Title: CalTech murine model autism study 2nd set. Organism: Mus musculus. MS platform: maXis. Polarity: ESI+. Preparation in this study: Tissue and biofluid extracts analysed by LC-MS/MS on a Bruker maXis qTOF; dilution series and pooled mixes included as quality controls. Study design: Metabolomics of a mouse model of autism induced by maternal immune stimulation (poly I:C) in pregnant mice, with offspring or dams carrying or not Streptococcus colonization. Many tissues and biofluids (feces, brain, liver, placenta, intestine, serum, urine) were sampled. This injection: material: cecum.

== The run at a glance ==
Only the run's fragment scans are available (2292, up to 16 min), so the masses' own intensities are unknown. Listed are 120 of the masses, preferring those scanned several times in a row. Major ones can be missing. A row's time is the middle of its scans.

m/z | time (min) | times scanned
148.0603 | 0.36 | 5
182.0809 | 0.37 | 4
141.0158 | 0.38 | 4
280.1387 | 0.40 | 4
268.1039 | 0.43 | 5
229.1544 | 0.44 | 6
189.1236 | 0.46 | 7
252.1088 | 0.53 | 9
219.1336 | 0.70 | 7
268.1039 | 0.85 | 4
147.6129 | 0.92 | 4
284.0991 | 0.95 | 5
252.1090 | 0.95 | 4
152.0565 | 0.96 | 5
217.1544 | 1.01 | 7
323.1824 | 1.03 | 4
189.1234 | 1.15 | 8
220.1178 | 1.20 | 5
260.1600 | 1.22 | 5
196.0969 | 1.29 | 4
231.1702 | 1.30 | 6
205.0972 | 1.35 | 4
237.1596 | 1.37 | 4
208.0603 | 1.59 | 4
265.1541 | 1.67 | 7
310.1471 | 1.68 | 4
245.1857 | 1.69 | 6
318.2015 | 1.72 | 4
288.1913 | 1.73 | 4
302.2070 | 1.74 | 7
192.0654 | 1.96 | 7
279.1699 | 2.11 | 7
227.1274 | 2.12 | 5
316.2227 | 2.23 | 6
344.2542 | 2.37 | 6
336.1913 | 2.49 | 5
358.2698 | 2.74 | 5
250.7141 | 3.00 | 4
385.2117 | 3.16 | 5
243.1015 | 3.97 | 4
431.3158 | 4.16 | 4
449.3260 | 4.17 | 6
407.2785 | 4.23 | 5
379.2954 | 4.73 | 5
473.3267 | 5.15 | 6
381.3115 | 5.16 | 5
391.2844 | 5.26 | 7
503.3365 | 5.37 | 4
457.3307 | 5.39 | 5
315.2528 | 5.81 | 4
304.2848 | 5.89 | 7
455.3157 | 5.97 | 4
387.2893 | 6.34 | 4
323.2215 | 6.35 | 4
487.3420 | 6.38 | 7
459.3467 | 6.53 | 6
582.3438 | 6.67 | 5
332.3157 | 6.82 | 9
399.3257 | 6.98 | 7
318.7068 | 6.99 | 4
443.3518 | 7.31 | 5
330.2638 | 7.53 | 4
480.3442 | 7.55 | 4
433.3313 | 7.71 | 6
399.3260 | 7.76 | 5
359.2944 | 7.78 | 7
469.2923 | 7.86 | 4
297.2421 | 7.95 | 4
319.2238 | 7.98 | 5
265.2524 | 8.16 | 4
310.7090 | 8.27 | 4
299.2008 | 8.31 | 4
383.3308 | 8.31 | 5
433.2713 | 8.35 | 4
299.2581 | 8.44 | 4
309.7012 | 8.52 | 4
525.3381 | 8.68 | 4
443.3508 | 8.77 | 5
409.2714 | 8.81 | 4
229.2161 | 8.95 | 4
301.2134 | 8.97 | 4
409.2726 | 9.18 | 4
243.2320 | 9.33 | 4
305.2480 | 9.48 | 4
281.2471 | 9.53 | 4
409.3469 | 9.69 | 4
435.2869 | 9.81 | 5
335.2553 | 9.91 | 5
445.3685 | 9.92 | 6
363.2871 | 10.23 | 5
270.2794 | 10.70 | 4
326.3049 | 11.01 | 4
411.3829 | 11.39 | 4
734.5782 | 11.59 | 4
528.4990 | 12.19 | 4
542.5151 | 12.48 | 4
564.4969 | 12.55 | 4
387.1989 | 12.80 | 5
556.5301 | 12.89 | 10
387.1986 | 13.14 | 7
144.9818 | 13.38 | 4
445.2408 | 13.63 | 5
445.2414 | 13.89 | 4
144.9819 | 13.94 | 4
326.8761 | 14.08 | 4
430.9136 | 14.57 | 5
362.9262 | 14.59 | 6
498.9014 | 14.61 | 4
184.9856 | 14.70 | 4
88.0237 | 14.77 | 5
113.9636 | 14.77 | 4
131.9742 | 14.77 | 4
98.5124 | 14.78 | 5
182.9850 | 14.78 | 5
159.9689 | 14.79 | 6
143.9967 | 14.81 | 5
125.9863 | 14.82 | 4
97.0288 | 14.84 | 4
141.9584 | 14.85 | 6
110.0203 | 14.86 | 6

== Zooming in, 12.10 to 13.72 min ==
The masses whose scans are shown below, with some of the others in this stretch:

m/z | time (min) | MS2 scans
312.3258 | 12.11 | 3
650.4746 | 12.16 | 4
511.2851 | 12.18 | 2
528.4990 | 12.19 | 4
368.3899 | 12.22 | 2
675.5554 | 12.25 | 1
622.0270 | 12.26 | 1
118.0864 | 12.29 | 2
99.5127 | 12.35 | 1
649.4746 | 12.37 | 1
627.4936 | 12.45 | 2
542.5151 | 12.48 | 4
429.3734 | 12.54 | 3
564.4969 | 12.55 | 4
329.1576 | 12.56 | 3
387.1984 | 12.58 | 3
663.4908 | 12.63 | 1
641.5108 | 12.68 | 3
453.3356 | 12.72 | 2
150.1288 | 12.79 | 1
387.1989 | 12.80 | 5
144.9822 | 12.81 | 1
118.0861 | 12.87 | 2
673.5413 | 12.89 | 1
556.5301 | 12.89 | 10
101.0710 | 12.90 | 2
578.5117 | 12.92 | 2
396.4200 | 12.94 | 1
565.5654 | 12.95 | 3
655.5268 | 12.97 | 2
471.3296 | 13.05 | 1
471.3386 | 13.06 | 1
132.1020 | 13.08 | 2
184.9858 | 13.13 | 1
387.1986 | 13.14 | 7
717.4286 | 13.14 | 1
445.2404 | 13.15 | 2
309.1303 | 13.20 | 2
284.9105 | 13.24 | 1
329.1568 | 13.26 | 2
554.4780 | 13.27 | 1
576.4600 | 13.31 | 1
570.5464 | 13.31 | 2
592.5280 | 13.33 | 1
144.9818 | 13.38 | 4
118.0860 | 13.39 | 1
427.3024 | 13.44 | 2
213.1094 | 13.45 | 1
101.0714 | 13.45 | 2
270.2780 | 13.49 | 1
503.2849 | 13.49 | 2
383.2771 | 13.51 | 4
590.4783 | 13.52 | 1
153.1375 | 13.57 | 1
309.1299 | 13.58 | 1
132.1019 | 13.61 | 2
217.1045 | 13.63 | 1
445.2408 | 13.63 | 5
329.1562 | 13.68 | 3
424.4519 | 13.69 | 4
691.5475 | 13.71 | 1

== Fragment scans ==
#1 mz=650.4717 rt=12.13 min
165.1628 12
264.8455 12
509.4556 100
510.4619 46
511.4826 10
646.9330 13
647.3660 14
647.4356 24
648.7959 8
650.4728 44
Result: Assigned ions: 509.4556 C32H61O4+, 165.1628 C12H21+. Best ion formula, uncertain: C34H69NO8P+.

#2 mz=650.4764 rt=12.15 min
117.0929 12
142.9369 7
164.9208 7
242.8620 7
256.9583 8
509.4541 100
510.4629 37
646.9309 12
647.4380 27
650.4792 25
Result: PE 29:0, C34H68NO8P, [M+H]+; phosphatidylethanolamine by its class-specific fragments.

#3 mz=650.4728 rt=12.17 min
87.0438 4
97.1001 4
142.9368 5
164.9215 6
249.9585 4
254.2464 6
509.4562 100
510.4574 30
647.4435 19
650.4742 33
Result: Fragment formulas: 509.4562 C32H61O4+, 254.2464 C16H32NO+, 97.1001 C7H13+. Lipid: PE 29:0 (C34H68NO8P, [M+H]+).

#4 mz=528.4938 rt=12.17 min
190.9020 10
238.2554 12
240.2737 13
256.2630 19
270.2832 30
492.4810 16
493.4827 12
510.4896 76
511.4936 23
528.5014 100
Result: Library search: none. No confident formula.

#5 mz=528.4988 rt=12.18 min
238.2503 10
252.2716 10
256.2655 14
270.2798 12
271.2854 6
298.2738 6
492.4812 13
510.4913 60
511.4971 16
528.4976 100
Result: Fragments: 510.4913 C32H64NO3+, 492.4812 C32H62NO2+, 256.2655 C16H34NO+. Likely formula C32H65NO4 ([M+H]+, ion C32H66NO4+).

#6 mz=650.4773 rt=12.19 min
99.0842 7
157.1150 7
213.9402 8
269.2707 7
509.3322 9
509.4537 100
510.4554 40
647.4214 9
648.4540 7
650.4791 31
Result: Fragments are those of a phosphatidylethanolamine. Mass fits PE 29:0, C34H68NO8P, as [M+H]+. Sum composition; the individual chains are not resolved.

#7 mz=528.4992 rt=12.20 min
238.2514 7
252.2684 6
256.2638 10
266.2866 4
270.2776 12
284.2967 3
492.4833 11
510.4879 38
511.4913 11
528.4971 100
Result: Peaks explained: 510.4879 C32H64NO3+, 284.2967 C18H38NO+, 270.2776 C17H36NO+, 256.2638 C16H34NO+, 252.2684 C17H34N+, 238.2514 C16H32N+. Likely formula C32H65NO4 ([M+H]+, ion C32H66NO4+). Class: Sphingolipids.

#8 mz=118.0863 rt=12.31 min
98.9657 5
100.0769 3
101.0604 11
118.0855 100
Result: Fragments: 101.0604 C5H9O2+, 100.0769 C5H10NO+. The ion is C5H12NO2+.

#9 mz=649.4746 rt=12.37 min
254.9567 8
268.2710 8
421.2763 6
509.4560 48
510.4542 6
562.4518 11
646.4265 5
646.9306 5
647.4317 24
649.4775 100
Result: Likely formula C35H66N2O7 ([M+Na]+, ion C35H66N2NaO7+). Another ion of the same compound would help confirm this.

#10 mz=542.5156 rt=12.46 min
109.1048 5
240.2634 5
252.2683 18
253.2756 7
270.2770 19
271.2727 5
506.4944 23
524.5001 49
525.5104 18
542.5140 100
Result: Fragments: 524.5001 C33H66NO3+, 506.4944 C33H64NO2+, 252.2683 C17H34N+. Likely formula C33H67NO4 ([M+H]+, ion C33H68NO4+).

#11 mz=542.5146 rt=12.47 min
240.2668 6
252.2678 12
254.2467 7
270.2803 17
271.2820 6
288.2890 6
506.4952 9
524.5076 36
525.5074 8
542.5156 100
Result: Fragment formulas: 524.5076 C33H66NO3+, 506.4952 C33H64NO2+, 270.2803 C17H36NO+, 252.2678 C17H34N+. Likely formula C33H67NO4 ([M+H]+, ion C33H68NO4+).

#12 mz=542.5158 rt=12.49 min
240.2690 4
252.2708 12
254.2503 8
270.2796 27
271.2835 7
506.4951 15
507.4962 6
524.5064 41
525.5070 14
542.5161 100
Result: Peaks explained: 524.5064 C33H66NO3+, 270.2796 C17H36NO+. Likely formula C33H67NO4 ([M+H]+, ion C33H68NO4+). Class: Sphingolipids.

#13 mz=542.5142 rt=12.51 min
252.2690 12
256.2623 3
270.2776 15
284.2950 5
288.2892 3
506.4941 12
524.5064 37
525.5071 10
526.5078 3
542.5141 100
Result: Fragments: 524.5064 C33H66NO3+, 506.4941 C33H64NO2+, 270.2776 C17H36NO+, 252.2690 C17H34N+. Likely formula C33H67NO4 ([M+H]+, ion C33H68NO4+). Class: Sphingolipids.

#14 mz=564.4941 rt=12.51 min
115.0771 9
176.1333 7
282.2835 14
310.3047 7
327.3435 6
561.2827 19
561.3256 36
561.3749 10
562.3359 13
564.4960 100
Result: Comes out with scan 10, and together they fit one molecule, C33H67NO4, as [M+H]+ there and [M+Na]+ here. That would make the ion C33H67NNaO4+.

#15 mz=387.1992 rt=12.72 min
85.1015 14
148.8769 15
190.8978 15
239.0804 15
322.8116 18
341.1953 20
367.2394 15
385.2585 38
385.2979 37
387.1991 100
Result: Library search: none. No confident formula. Mass differences fit CH2O2 to 341.1953. Small ions: 85.1015 C6H13+.

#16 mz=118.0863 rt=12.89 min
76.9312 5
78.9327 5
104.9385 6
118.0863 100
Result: The ion is C5H12NO2+.

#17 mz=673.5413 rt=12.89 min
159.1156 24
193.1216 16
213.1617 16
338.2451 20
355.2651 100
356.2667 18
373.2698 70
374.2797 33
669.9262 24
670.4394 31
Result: Likely CCCCCCCCC=CCCCCCCCC(=O)OC1CCC2(C)C(C1)CC(O)C1C2CC(O)C2(C)C(C(C)CCC(=O)O)CCC12 or a close isomer (C42H72O6, [M+H]+).

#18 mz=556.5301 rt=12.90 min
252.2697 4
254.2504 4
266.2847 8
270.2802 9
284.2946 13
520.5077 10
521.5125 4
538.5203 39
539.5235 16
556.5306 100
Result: Fragment formulas: 538.5203 C34H68NO3+, 520.5077 C34H66NO2+, 284.2946 C18H38NO+. Probably Cer 34:0;O3, C34H69NO4, as [M+H]+.

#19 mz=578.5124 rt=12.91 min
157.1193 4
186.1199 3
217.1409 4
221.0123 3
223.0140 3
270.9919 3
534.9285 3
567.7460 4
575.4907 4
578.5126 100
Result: Comes out with scan 18, and together they fit one molecule, C34H69NO4, as [M+H]+ there and [M+Na]+ here. The ion is then C34H69NNaO4+.

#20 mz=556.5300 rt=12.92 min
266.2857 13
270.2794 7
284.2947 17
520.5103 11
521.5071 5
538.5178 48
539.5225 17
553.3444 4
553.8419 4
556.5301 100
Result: Fragments: 538.5178 C34H68NO3+, 520.5103 C34H66NO2+, 284.2947 C18H38NO+, 270.2794 C17H36NO+, 266.2857 C18H36N+. Probably Cer 34:0;O3, C34H69NO4, as [M+H]+.

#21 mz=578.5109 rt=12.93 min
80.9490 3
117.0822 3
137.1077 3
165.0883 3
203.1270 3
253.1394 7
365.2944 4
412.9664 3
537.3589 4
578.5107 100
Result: Appears at about the same time as scan 18, and the two masses fit one molecule, C34H69NO4, as [M+H]+ there and [M+Na]+ here. The ion is then C34H69NNaO4+.

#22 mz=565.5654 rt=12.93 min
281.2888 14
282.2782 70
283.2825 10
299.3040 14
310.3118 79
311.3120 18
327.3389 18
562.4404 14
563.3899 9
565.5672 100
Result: [M+H]+ of C36H72N2O2; a weak lead is N-[2-(hexadecanoylamino)ethyl]octadecanamide, CCCCCCCCCCCCCCCCCC(=O)NCCNC(=O)CCCCCCCCCCCCCCC or something close to it. A better scan would help confirm this.

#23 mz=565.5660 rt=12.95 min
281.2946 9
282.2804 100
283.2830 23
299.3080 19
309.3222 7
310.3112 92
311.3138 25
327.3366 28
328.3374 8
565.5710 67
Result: Fragments: 327.3366 C20H43N2O+, 310.3112 C20H40NO+, 299.3080 C18H39N2O+, 282.2804 C18H36NO+. [M+H]+ of C36H72N2O2; a weak lead is N-[2-(hexadecanoylamino)ethyl]octadecanamide, CCCCCCCCCCCCCCCCCC(=O)NCCNC(=O)CCCCCCCCCCCCCCC or something close to it.
Possible structures for C36H72N2O2 [M+H]+ (probability): N-[2-(hexadecanoylamino)ethyl]octadecanamide, CCCCCCCCCCCCCCCCCC(=O)NCCNC(=O)CCCCCCCCCCCCCCC 0.46; other 0.54

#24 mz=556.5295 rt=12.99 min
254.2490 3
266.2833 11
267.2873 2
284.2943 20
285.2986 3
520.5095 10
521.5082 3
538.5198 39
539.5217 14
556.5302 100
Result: Assigned ions: 538.5198 C34H68NO3+, 284.2943 C18H38NO+, 266.2833 C18H36N+. Probably Cer 34:0;O3, C34H69NO4, as [M+H]+.

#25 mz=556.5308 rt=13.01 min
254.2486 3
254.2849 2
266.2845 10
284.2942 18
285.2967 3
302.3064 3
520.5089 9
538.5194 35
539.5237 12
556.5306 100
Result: Assigned product ions: 538.5194 C34H68NO3+, 520.5089 C34H66NO2+, 302.3064 C18H40NO2+, 284.2942 C18H38NO+, 266.2845 C18H36N+, 254.2486 C16H32NO+. Probably Cer 34:0;O3, C34H69NO4, as [M+H]+.

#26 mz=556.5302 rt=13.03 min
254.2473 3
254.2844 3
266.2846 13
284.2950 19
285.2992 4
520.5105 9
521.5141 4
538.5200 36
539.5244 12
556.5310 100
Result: Peaks explained: 538.5200 C34H68NO3+, 520.5105 C34H66NO2+, 284.2950 C18H38NO+, 266.2846 C18H36N+. Probably Cer 34:0;O3, C34H69NO4, as [M+H]+.

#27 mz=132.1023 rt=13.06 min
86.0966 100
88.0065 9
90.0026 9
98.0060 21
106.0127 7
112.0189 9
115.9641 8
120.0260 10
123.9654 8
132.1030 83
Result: [M+H]+ of C6H13NO2; a weak lead is Leucine, CC(C)CC(N)C(=O)O or something close to it.

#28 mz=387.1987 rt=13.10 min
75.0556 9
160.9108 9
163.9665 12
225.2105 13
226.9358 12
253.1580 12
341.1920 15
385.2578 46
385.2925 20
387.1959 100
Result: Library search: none. No confident formula. Mass differences fit CH2O2 to 341.1920. Small ions: 75.0556 C2H7N2O+.

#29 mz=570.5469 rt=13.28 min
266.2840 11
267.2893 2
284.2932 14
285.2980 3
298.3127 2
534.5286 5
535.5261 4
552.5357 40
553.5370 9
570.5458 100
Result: Peaks explained: 552.5357 C35H70NO3+, 534.5286 C35H68NO2+, 284.2932 C18H38NO+, 266.2840 C18H36N+. Tentatively the lipid Cer 35:0;O3 (C35H71NO4, [M+H]+).

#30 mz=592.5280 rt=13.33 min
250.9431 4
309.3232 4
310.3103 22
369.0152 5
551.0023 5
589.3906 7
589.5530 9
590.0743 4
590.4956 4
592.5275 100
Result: Appears at about the same time as scan 29, and the two masses fit one molecule, C35H71NO4, as [M+H]+ there and [M+Na]+ here. That would make the ion C35H71NNaO4+.

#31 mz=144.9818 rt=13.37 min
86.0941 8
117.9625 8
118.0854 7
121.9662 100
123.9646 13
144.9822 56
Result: The ion is C2H7ClO3P+. Some main peaks are unassigned, so the spectrum may be mixed.

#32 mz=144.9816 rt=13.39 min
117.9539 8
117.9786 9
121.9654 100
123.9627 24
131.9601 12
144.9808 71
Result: Likely inorganic or metal-containing ion.

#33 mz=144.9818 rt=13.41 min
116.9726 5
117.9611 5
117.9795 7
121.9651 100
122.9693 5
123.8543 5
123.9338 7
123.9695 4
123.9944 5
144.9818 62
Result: Likely inorganic or metal-containing ion.

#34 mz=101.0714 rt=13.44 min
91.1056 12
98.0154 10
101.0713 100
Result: Best ion formula, uncertain: C4H9N2O+. A better scan would help confirm this.

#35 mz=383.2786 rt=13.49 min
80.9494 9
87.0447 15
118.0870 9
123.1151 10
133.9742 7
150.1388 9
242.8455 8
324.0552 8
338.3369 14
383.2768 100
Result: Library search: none. No confident formula. Small ions: 118.0870 C5H12NO2+, 87.0447 C4H7O2+.

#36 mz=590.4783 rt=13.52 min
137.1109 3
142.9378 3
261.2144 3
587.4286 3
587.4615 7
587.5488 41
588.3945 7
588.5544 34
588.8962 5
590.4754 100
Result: Best ion formula, uncertain: C34H65NNaO5+. Another ion of the same compound would help confirm this.

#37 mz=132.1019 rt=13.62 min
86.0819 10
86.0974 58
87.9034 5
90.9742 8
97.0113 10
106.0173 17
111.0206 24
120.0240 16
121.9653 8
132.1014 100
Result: The ion is C6H14NO2+. A better scan would help confirm this.

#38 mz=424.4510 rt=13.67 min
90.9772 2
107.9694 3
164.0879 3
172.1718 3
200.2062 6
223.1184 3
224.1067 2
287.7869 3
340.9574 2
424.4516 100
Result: Best ion formula, uncertain: C28H58NO+. A better scan would help confirm this.

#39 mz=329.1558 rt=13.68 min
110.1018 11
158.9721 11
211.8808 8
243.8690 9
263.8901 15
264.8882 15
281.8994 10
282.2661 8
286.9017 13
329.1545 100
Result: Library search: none. No confident formula.

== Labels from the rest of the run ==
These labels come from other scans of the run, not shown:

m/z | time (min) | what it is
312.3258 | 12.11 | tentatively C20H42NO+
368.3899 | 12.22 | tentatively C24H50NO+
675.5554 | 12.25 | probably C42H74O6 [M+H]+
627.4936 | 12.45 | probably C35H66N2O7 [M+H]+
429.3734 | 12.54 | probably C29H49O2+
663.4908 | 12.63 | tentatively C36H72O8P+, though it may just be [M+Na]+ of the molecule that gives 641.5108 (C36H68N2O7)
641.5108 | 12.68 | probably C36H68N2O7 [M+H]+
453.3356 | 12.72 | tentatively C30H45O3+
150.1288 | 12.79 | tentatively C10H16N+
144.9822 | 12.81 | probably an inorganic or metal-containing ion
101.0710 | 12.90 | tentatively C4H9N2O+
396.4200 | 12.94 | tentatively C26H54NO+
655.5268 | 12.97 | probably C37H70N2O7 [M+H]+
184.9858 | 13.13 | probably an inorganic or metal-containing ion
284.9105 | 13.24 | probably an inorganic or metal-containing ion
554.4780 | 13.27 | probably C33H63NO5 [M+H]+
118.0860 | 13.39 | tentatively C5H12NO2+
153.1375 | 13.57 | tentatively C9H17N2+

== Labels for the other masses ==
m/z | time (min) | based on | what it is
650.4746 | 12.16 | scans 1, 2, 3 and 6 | PE 29:0, C34H68NO8P [M+H]+
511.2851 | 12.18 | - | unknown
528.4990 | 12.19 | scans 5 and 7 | probably C32H65NO4 [M+H]+
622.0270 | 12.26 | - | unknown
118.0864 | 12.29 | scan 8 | C5H12NO2+
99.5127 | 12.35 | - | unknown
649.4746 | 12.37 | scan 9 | probably C35H66N2O7 [M+Na]+
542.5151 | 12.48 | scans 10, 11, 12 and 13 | probably C33H67NO4 [M+H]+
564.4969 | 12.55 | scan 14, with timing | probably [M+Na]+ of the molecule that gives 542.5151 (C33H67NO4)
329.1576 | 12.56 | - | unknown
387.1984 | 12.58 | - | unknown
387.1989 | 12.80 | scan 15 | unknown
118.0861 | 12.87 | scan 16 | probably C5H12NO2+
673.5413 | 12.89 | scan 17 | likely CCCCCCCCC=CCCCCCCCC(=O)OC1CCC2(C)C(C1)CC(O)C1C2CC(O)C2(C)C(C(C)CCC(=O)O)CCC12 or an isomer, C42H72O6 [M+H]+
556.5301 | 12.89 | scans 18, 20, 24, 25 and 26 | likely Cer 34:0;O3, C34H69NO4 [M+H]+
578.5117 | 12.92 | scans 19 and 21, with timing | probably [M+Na]+ of the molecule that gives 556.5301 (likely Cer 34:0;O3)
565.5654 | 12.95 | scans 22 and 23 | tentatively N-[2-(hexadecanoylamino)ethyl]octadecanamide or an isomer, C36H72N2O2 [M+H]+, usually a lab contaminant
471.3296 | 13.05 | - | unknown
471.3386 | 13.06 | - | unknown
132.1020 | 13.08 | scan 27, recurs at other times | tentatively Leucine or an isomer, C6H13NO2 [M+H]+ (perhaps background, or a peak's tail)
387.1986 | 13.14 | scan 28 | unknown
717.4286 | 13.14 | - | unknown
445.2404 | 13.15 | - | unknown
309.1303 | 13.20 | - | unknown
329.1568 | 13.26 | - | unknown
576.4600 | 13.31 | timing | probably [M+Na]+ of the molecule that gives 554.4780 (C33H63NO5)
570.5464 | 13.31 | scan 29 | tentatively Cer 35:0;O3, C35H71NO4 [M+H]+
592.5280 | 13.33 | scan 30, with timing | probably [M+Na]+ of the molecule that gives 570.5464 (tentatively Cer 35:0;O3)
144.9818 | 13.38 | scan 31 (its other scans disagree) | probably C2H7ClO3P+ (the spectrum may be mixed)
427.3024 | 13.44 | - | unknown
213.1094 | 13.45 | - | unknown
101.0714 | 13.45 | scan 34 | tentatively C4H9N2O+
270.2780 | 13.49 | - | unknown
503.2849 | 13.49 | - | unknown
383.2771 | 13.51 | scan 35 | unknown
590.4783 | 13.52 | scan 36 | tentatively C34H65NNaO5+
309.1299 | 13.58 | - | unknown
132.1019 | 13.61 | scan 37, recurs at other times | probably C6H14NO2+ (perhaps background, or a peak's tail)
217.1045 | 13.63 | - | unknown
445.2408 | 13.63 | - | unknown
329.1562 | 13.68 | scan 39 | unknown
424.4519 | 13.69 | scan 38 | tentatively C28H58NO+
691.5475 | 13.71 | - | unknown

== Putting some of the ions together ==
- At 12.48 min, 2 masses probably come from one molecule, C33H67NO4: 542.5151 [M+H]+ and 564.4969 [M+Na]+.
- At 12.89 min, 2 masses probably come from one molecule, likely Cer 34:0;O3 (C34H69NO4): 556.5301 [M+H]+ and 578.5117 [M+Na]+.
- At 13.27 min, 2 masses probably come from one molecule, C33H63NO5: 554.4780 [M+H]+ and 576.4600 [M+Na]+.
- At 13.31 min, 2 masses probably come from one molecule, tentatively Cer 35:0;O3 (C35H71NO4): 570.5464 [M+H]+ and 592.5280 [M+Na]+.